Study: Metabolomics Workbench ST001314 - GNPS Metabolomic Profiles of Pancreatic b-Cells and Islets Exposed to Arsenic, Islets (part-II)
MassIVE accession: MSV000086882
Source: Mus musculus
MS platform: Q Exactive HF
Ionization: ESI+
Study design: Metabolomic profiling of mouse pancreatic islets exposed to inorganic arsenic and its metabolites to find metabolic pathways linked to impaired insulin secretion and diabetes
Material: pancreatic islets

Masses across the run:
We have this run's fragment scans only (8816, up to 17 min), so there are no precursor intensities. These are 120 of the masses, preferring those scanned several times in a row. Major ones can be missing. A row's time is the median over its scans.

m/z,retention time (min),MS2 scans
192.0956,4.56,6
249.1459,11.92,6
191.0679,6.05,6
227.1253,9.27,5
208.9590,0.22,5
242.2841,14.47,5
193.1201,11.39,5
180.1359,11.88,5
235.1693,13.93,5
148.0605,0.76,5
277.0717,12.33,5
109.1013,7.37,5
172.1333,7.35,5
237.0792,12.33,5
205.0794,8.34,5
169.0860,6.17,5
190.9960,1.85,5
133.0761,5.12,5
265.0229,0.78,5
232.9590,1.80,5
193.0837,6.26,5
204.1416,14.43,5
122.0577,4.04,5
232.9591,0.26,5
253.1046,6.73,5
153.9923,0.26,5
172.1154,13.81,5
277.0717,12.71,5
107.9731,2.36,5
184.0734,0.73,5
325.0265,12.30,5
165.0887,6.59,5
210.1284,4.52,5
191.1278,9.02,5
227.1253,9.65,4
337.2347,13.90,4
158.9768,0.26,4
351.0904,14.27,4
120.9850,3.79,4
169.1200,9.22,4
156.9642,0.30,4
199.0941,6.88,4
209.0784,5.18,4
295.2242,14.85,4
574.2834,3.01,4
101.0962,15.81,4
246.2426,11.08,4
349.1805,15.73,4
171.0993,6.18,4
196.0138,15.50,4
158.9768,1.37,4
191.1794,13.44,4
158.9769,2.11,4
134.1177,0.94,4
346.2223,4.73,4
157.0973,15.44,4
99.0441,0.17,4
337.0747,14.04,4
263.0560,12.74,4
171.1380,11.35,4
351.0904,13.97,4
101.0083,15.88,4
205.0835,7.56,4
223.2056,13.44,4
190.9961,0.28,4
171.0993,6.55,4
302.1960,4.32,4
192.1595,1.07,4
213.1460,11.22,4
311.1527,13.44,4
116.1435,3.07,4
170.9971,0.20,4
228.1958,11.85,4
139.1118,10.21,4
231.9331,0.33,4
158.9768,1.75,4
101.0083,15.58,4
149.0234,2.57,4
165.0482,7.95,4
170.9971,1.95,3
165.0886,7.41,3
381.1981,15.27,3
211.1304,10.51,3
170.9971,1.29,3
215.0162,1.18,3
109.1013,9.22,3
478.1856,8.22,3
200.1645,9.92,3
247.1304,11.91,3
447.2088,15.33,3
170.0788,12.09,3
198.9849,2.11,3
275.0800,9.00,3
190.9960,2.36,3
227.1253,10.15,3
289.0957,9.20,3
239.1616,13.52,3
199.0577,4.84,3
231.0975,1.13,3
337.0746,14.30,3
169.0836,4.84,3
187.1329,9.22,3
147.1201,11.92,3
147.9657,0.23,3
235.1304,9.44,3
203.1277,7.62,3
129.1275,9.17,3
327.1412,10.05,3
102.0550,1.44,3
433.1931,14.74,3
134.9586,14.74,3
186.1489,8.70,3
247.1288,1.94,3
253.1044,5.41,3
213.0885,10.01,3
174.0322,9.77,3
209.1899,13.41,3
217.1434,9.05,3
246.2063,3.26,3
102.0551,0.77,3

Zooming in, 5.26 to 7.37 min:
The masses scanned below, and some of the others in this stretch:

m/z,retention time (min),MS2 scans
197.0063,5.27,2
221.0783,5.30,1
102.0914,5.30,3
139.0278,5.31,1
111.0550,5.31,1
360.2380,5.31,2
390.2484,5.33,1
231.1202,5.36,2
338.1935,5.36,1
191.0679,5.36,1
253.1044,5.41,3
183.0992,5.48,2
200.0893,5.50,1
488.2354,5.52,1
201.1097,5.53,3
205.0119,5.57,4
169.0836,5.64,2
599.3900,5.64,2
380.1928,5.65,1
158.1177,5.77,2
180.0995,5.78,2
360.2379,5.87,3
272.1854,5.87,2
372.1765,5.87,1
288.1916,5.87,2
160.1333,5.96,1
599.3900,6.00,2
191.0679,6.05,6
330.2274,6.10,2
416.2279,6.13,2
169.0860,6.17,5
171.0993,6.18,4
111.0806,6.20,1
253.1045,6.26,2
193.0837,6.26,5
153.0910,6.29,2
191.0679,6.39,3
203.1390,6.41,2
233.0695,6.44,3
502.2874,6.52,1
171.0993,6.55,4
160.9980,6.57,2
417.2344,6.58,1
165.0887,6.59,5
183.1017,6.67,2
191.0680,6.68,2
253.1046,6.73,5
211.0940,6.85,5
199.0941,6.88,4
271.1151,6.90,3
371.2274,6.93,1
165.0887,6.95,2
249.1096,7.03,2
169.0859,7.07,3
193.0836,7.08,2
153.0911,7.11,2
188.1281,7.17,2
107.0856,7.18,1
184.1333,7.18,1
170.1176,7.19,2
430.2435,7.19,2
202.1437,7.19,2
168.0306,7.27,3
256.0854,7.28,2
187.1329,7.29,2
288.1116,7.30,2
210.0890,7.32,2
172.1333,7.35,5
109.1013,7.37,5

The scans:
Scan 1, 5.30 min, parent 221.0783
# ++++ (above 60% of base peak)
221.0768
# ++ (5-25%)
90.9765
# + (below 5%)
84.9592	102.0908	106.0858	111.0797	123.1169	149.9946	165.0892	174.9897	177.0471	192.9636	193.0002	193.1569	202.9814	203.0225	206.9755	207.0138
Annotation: No confident match or formula.

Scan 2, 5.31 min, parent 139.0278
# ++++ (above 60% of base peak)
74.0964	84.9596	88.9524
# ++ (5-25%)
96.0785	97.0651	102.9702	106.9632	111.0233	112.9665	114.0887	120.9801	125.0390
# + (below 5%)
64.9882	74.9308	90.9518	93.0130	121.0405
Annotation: Not annotated.

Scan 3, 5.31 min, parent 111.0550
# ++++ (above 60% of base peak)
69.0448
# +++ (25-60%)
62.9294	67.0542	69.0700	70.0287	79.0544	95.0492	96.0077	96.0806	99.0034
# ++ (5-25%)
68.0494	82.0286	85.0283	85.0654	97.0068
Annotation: Precursor loses C2H2O to 69.0448, HNCO to 68.0494.

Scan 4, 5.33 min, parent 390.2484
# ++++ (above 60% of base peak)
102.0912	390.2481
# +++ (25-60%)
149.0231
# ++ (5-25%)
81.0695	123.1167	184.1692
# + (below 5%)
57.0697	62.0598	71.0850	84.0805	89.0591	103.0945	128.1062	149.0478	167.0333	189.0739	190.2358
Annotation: C19H36NO7+; most likely C19H35NO7 as [M+H]+. No structure assigned.
Assigned peaks: m/z 62.0598 C2H8NO+ | m/z 81.0695 C6H9+ | m/z 102.0912 C5H12NO+ | m/z 123.1167 C9H15+ | m/z 149.0231 C8H5O3+ | m/z 184.1692 C11H22NO+ | m/z 390.2481 C19H36NO7+ (precursor)
Possible structures for C19H35NO7 [M+H]+ (probability): CC1(C)CC(OC(=O)CCC(=O)OCCOCCO)CC(C)(C)N1CCO (in silico), p=16% | other, p=84%

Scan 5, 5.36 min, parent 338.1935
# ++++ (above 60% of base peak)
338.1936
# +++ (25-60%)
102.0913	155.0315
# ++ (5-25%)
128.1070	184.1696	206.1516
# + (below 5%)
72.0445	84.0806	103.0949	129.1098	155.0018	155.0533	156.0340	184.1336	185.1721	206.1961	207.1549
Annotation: Ion formula probably C16H29NNaO5+.
Assigned peaks: m/z 102.0913 C5H12NO+ | m/z 128.1070 C7H14NO+ | m/z 155.0315 C5H8NaO4+ | m/z 184.1696 C11H22NO+ | m/z 206.1516 C11H21NNaO+ | m/z 338.1936 C16H29NNaO5+ (precursor)
Possible structures for C16H29NO5 [M+Na]+ (probability): COC(=O)CCC(=O)OC1CC(C)(C)N(CCO)C(C)(C)C1 (in silico), p=12% | other, p=88%

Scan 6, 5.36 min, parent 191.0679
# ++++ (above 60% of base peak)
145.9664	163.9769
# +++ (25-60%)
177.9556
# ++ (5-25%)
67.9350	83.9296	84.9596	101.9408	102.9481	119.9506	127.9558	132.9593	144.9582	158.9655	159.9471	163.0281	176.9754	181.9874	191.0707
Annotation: The ion is C9H12NaO3+. This ion alone may not settle the call. Some main peaks are unassigned, so the spectrum may be mixed.

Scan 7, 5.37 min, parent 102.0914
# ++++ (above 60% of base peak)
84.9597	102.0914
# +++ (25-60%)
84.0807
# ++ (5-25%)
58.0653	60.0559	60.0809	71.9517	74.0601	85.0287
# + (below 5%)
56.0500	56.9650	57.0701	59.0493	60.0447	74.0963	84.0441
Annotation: Ion formula probably C5H12NO+.

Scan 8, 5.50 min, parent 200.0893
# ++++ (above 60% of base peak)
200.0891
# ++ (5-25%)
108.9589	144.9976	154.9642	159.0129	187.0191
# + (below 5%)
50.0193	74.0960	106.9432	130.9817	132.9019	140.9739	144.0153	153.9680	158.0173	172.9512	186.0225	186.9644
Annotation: Ion formula probably C7H15NNaO4+. This ion alone may not settle the call.

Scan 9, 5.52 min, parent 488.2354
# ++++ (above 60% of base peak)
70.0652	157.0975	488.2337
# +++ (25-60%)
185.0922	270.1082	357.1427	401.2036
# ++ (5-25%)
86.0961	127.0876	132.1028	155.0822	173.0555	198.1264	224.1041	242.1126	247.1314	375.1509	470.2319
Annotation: C20H34N5O9+; most likely C20H33N5O9 as [M+H]+. No structure assigned. Class: Polypeptides.
Assigned peaks: m/z 70.0652 C4H8N+ | m/z 86.0961 C5H12N+ | m/z 132.1028 C6H14NO2+ | m/z 155.0822 C7H11N2O2+ | m/z 157.0975 C7H13N2O2+ | m/z 173.0555 C6H9N2O4+ | m/z 185.0922 C8H13N2O3+ | m/z 224.1041 C12H16O4+• | m/z 242.1126 C10H16N3O4+ | m/z 270.1082 C11H16N3O5+ | m/z 357.1427 C17H19N5O4+• | m/z 375.1509 C14H23N4O8+ | m/z 401.2036 C17H29N4O7+ (loss of C3H5NO2) | m/z 488.2337 C20H34N5O9+ (precursor)

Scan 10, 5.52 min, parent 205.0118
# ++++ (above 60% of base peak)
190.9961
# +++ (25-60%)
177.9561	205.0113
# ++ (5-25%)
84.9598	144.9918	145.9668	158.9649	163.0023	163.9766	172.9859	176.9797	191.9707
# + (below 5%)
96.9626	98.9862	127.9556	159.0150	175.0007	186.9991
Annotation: Likely inorganic or metal-containing ion.

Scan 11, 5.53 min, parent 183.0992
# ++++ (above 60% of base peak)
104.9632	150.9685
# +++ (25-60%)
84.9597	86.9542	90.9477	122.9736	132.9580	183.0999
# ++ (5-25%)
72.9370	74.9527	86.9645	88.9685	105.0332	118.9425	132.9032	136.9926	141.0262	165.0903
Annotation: Likely inorganic or metal-containing ion.

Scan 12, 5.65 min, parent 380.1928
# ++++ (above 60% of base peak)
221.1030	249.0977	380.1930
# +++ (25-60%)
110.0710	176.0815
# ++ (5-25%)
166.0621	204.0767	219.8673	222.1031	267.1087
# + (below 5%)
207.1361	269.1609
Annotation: The ion is C17H26N5O5+. Class: Polypeptides.
Assigned peaks: m/z 110.0710 C5H8N3+ | m/z 176.0815 C9H10N3O+ | m/z 204.0767 C10H10N3O2+ | m/z 221.1030 C10H13N4O2+ | m/z 222.1031 C14H12N3+ | m/z 249.0977 C11H13N4O3+ | m/z 267.1087 C11H15N4O4+ | m/z 269.1609 C12H21N4O3+ | m/z 380.1930 C17H26N5O5+ (precursor)

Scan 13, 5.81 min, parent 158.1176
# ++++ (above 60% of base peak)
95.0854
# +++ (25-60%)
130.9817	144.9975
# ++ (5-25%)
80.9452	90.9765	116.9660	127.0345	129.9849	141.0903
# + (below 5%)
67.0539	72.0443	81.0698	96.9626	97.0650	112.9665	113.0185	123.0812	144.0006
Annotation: C8H16NO2+; most likely C8H12O2 as [M+NH4]+. No structure assigned.
Assigned peaks: m/z 67.0539 C5H7+ (loss of C3H9NO2) | m/z 81.0698 C6H9+ (loss of C2H7NO2) | m/z 95.0854 C7H11+ (loss of CH5NO2) | m/z 97.0650 C6H9O+ (loss of C2H7NO) | m/z 123.0812 C8H11O+ (loss of H2O + NH3) | m/z 141.0903 C8H13O2+ (loss of NH3)

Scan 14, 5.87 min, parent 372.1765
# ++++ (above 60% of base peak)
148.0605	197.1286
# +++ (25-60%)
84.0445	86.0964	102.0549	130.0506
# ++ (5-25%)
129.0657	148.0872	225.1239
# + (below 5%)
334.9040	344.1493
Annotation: C16H26N3O7+; most likely C16H25N3O7 as [M+H]+. No structure assigned. Class: Polypeptides.
Assigned peaks: m/z 84.0445 C4H6NO+ | m/z 86.0964 C5H12N+ | m/z 102.0549 C4H8NO2+ | m/z 129.0657 C5H9N2O2+ | m/z 130.0506 C5H8NO3+ | m/z 148.0605 C5H10NO4+ | m/z 148.0872 C8H10N3+ | m/z 197.1286 C10H17N2O2+ | m/z 225.1239 C11H17N2O3+
Possible structures (probability): CC(C)CC(NC(=O)C1CCC(=O)N1)C(=O)NC(CCC(=O)O)C(=O)O as [M+H]+ (in silico), p=15% | Glu-Leu-Glu, CC(C)CC(NC(=O)C(N)CCC(=O)O)C(=O)NC(CCC(=O)O)C(=O)O as [M+H-H2O]+, p=10% | other, p=75%

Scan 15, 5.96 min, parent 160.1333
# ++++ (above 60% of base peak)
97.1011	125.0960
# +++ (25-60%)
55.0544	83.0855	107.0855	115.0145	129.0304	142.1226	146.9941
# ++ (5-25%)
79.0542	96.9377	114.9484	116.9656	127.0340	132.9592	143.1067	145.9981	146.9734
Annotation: The ion is C8H18NO2+.
Assigned peaks: m/z 55.0544 C4H7+ | m/z 79.0542 C6H7+ | m/z 83.0855 C6H11+ (loss of C2H7NO2) | m/z 97.1011 C7H13+ (loss of CH5NO2) | m/z 107.0855 C8H11+ (loss of 2 H2O + NH3) | m/z 125.0960 C8H13O+ (loss of H2O + NH3) | m/z 142.1226 C8H16NO+ (loss of H2O) | m/z 143.1067 C8H15O2+ (loss of NH3)

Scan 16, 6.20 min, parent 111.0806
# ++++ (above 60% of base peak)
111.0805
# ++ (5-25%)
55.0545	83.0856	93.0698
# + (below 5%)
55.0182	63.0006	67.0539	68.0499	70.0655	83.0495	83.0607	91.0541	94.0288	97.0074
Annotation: Level 4: C7H11O+.
Assigned peaks: m/z 55.0182 C3H3O+ (loss of C4H8) | m/z 55.0545 C4H7+ (loss of C3H4O) | m/z 67.0539 C5H7+ (loss of C2H4O) | m/z 83.0495 C5H7O+ (loss of C2H4) | m/z 83.0856 C6H11+ (loss of CO) | m/z 93.0698 C7H9+ (loss of H2O) | m/z 111.0805 C7H11O+ (precursor)

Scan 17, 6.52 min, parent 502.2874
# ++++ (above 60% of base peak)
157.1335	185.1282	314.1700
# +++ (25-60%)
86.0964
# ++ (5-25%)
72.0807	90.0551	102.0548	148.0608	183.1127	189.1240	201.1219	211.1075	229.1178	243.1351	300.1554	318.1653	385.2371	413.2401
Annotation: C22H40N5O8+; most likely C22H39N5O8 as [M+H]+. No structure assigned.
Assigned peaks: m/z 72.0807 C4H10N+ | m/z 86.0964 C5H12N+ | m/z 90.0551 C3H8NO2+ | m/z 102.0548 C4H8NO2+ | m/z 157.1335 C8H17N2O+ | m/z 183.1127 C9H15N2O2+ | m/z 185.1282 C9H17N2O2+ | m/z 189.1240 C8H17N2O3+ | m/z 211.1075 C10H15N2O3+ | m/z 229.1178 C10H17N2O4+ | m/z 300.1554 C13H22N3O5+ | m/z 314.1700 C14H24N3O5+ | m/z 318.1653 C13H24N3O6+ | m/z 413.2401 C19H33N4O6+ (loss of C3H7NO2)

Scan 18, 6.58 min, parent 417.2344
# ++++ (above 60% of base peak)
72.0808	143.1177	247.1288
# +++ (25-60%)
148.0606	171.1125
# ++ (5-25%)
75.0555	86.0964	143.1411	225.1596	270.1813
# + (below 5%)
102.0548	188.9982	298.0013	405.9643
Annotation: C18H33N4O7+; most likely C18H32N4O7 as [M+H]+. No structure assigned. Class: Polypeptides.
Assigned peaks: m/z 72.0808 C4H10N+ | m/z 75.0555 C2H7N2O+ | m/z 86.0964 C5H12N+ | m/z 143.1177 C7H15N2O+ | m/z 148.0606 C5H10NO4+ | m/z 171.1125 C8H15N2O2+ | m/z 225.1596 C12H21N2O2+ | m/z 247.1288 C10H19N2O5+ | m/z 270.1813 C13H24N3O3+
Possible structures for C18H32N4O7 [M+H]+ (probability): CC(C)CC(NC(=O)CN)C(=O)NC(C(=O)NC(CCC(=O)O)C(=O)O)C(C)C (in silico), p=10% | CCC(C)C(NC(=O)CN)C(=O)NC(C(=O)NC(CCC(=O)O)C(=O)O)C(C)C (in silico), p=3% | other, p=87%

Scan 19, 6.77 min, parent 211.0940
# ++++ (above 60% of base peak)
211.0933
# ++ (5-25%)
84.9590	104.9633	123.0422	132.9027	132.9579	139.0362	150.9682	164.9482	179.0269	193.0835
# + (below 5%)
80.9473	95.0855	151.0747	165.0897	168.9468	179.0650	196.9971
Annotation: Ion formula probably C9H16NaO4+. This spectrum alone may not be enough to confirm it.

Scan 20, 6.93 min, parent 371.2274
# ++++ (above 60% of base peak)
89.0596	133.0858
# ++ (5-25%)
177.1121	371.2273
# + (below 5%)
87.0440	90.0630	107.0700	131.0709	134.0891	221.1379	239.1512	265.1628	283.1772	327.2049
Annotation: C16H34O9, seen as [M+H]+; assigned to Octaethylene glycol, OCCOCCOCCOCCOCCOCCOCCOCCO. Class: Organooxygen compounds.
Assigned peaks: m/z 89.0596 C4H9O2+ (*CCOCCO) | m/z 133.0858 C6H13O3+ (*CCOCCOCCO) | m/z 177.1121 C8H17O4+ (*CCOCCOCCOCCO) | m/z 371.2273 C16H35O9+ (precursor)
Possible structures for C16H34O9 [M+H]+ (probability): Octaethylene glycol, OCCOCCOCCOCCOCCOCCOCCOCCO, p=92% | other, p=8%

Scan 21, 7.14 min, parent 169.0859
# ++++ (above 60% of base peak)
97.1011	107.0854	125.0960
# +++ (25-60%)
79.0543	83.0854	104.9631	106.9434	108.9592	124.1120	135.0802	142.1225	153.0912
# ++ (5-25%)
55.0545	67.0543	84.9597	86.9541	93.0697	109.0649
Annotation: The ion is C9H13O3+.
Assigned peaks: m/z 55.0545 C4H7+ | m/z 67.0543 C5H7+ | m/z 79.0543 C6H7+ (loss of C3H6O3) | m/z 83.0854 C6H11+ (loss of C3H2O3) | m/z 93.0697 C7H9+ (loss of C2H4O3) | m/z 97.1011 C7H13+ (loss of C2O3) | m/z 107.0854 C8H11+ (loss of CH2O3) | m/z 109.0649 C7H9O+ (loss of C2H4O2) | m/z 125.0960 C8H13O+ (loss of CO2)

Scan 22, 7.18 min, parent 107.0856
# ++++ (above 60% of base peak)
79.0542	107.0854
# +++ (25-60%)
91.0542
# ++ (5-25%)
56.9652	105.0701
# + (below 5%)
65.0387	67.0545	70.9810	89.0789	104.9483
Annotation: The ion is C8H11+.
Assigned peaks: m/z 67.0545 C5H7+ (loss of C3H4) | m/z 79.0542 C6H7+ (loss of C2H4) | m/z 91.0542 C7H7+ (loss of CH4) | m/z 107.0854 C8H11+ (precursor)

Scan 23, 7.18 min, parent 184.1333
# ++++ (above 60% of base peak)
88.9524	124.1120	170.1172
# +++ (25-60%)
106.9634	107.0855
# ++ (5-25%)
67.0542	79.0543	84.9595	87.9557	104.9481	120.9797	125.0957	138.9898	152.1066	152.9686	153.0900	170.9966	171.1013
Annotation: The ion is C10H18NO2+. This ion alone may not settle the call.
Assigned peaks: m/z 67.0542 C5H7+ | m/z 79.0543 C6H7+ | m/z 107.0855 C8H11+ (loss of C2H7NO2) | m/z 124.1120 C8H14N+ (loss of C2H4O2) | m/z 125.0957 C8H13O+ (loss of C2H5NO) | m/z 152.1066 C9H14NO+ (loss of CH4O) | m/z 153.0900 C9H13O2+ (loss of CH5N) | m/z 170.1172 C9H16NO2+ (loss of CH2)

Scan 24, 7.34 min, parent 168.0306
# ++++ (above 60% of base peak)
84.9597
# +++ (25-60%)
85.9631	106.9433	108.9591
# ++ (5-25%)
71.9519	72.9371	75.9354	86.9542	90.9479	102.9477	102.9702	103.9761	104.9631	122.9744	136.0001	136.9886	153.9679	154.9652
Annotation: Likely inorganic or metal-containing ion.

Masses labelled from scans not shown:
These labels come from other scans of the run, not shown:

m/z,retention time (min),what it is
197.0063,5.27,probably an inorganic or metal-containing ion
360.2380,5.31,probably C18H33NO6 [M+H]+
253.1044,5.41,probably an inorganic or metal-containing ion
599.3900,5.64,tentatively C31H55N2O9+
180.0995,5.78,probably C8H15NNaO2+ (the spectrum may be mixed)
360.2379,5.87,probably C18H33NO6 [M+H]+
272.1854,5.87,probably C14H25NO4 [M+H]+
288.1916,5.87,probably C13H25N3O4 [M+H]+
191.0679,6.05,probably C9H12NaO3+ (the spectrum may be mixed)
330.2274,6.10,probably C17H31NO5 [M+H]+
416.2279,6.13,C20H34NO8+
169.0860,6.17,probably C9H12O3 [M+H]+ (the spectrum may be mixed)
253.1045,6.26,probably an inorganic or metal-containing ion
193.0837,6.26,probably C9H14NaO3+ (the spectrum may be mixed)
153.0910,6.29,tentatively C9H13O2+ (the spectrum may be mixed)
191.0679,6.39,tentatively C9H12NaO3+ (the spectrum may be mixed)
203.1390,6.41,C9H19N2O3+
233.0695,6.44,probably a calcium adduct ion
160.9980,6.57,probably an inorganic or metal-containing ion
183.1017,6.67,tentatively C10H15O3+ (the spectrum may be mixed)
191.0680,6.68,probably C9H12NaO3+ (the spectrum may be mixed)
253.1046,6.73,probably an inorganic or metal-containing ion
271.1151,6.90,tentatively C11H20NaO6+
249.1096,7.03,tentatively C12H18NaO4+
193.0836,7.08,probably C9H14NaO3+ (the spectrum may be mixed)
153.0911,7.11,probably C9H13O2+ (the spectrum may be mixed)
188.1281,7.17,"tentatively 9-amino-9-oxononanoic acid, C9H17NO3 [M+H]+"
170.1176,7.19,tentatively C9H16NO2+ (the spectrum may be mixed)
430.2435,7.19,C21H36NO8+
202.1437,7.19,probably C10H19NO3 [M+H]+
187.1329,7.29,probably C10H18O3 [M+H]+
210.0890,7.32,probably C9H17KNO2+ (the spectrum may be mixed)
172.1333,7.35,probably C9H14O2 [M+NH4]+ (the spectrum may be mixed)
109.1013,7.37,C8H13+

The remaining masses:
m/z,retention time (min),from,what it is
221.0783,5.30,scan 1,unknown
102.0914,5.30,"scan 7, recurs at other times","tentatively C5H12NO+ (perhaps background, or a peak's tail)"
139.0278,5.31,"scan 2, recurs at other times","unknown (perhaps background, or a peak's tail)"
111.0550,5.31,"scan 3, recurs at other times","unknown (perhaps background, or a peak's tail)"
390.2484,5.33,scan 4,probably C19H35NO7 [M+H]+
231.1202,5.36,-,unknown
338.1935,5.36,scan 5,tentatively C16H29NNaO5+
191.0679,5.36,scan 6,probably C9H12NaO3+ (the spectrum may be mixed)
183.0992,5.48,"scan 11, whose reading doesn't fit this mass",unknown
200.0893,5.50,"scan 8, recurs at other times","tentatively C7H15NNaO4+ (perhaps background, or a peak's tail)"
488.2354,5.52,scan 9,probably C20H33N5O9 [M+H]+
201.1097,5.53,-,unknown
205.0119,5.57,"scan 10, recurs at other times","probably an inorganic or metal-containing ion (perhaps background, or a peak's tail)"
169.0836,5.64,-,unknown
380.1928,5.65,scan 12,C17H26N5O5+
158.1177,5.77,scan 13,probably C8H12O2 [M+NH4]+
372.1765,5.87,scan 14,probably C16H25N3O7 [M+H]+
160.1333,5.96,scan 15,C8H18NO2+
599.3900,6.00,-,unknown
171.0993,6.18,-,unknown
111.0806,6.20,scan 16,C7H11O+
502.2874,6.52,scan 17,probably C22H39N5O8 [M+H]+
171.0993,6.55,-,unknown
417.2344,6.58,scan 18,probably C18H32N4O7 [M+H]+
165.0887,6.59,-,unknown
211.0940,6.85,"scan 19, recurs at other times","tentatively C9H16NaO4+ (perhaps background, or a peak's tail)"
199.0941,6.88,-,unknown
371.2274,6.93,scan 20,"Octaethylene glycol, C16H34O9 [M+H]+, usually a lab contaminant"
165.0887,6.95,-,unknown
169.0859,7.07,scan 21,C9H13O3+
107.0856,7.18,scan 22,C8H11+
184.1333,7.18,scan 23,probably C10H18NO2+
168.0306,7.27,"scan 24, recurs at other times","probably an inorganic or metal-containing ion (perhaps background, or a peak's tail)"
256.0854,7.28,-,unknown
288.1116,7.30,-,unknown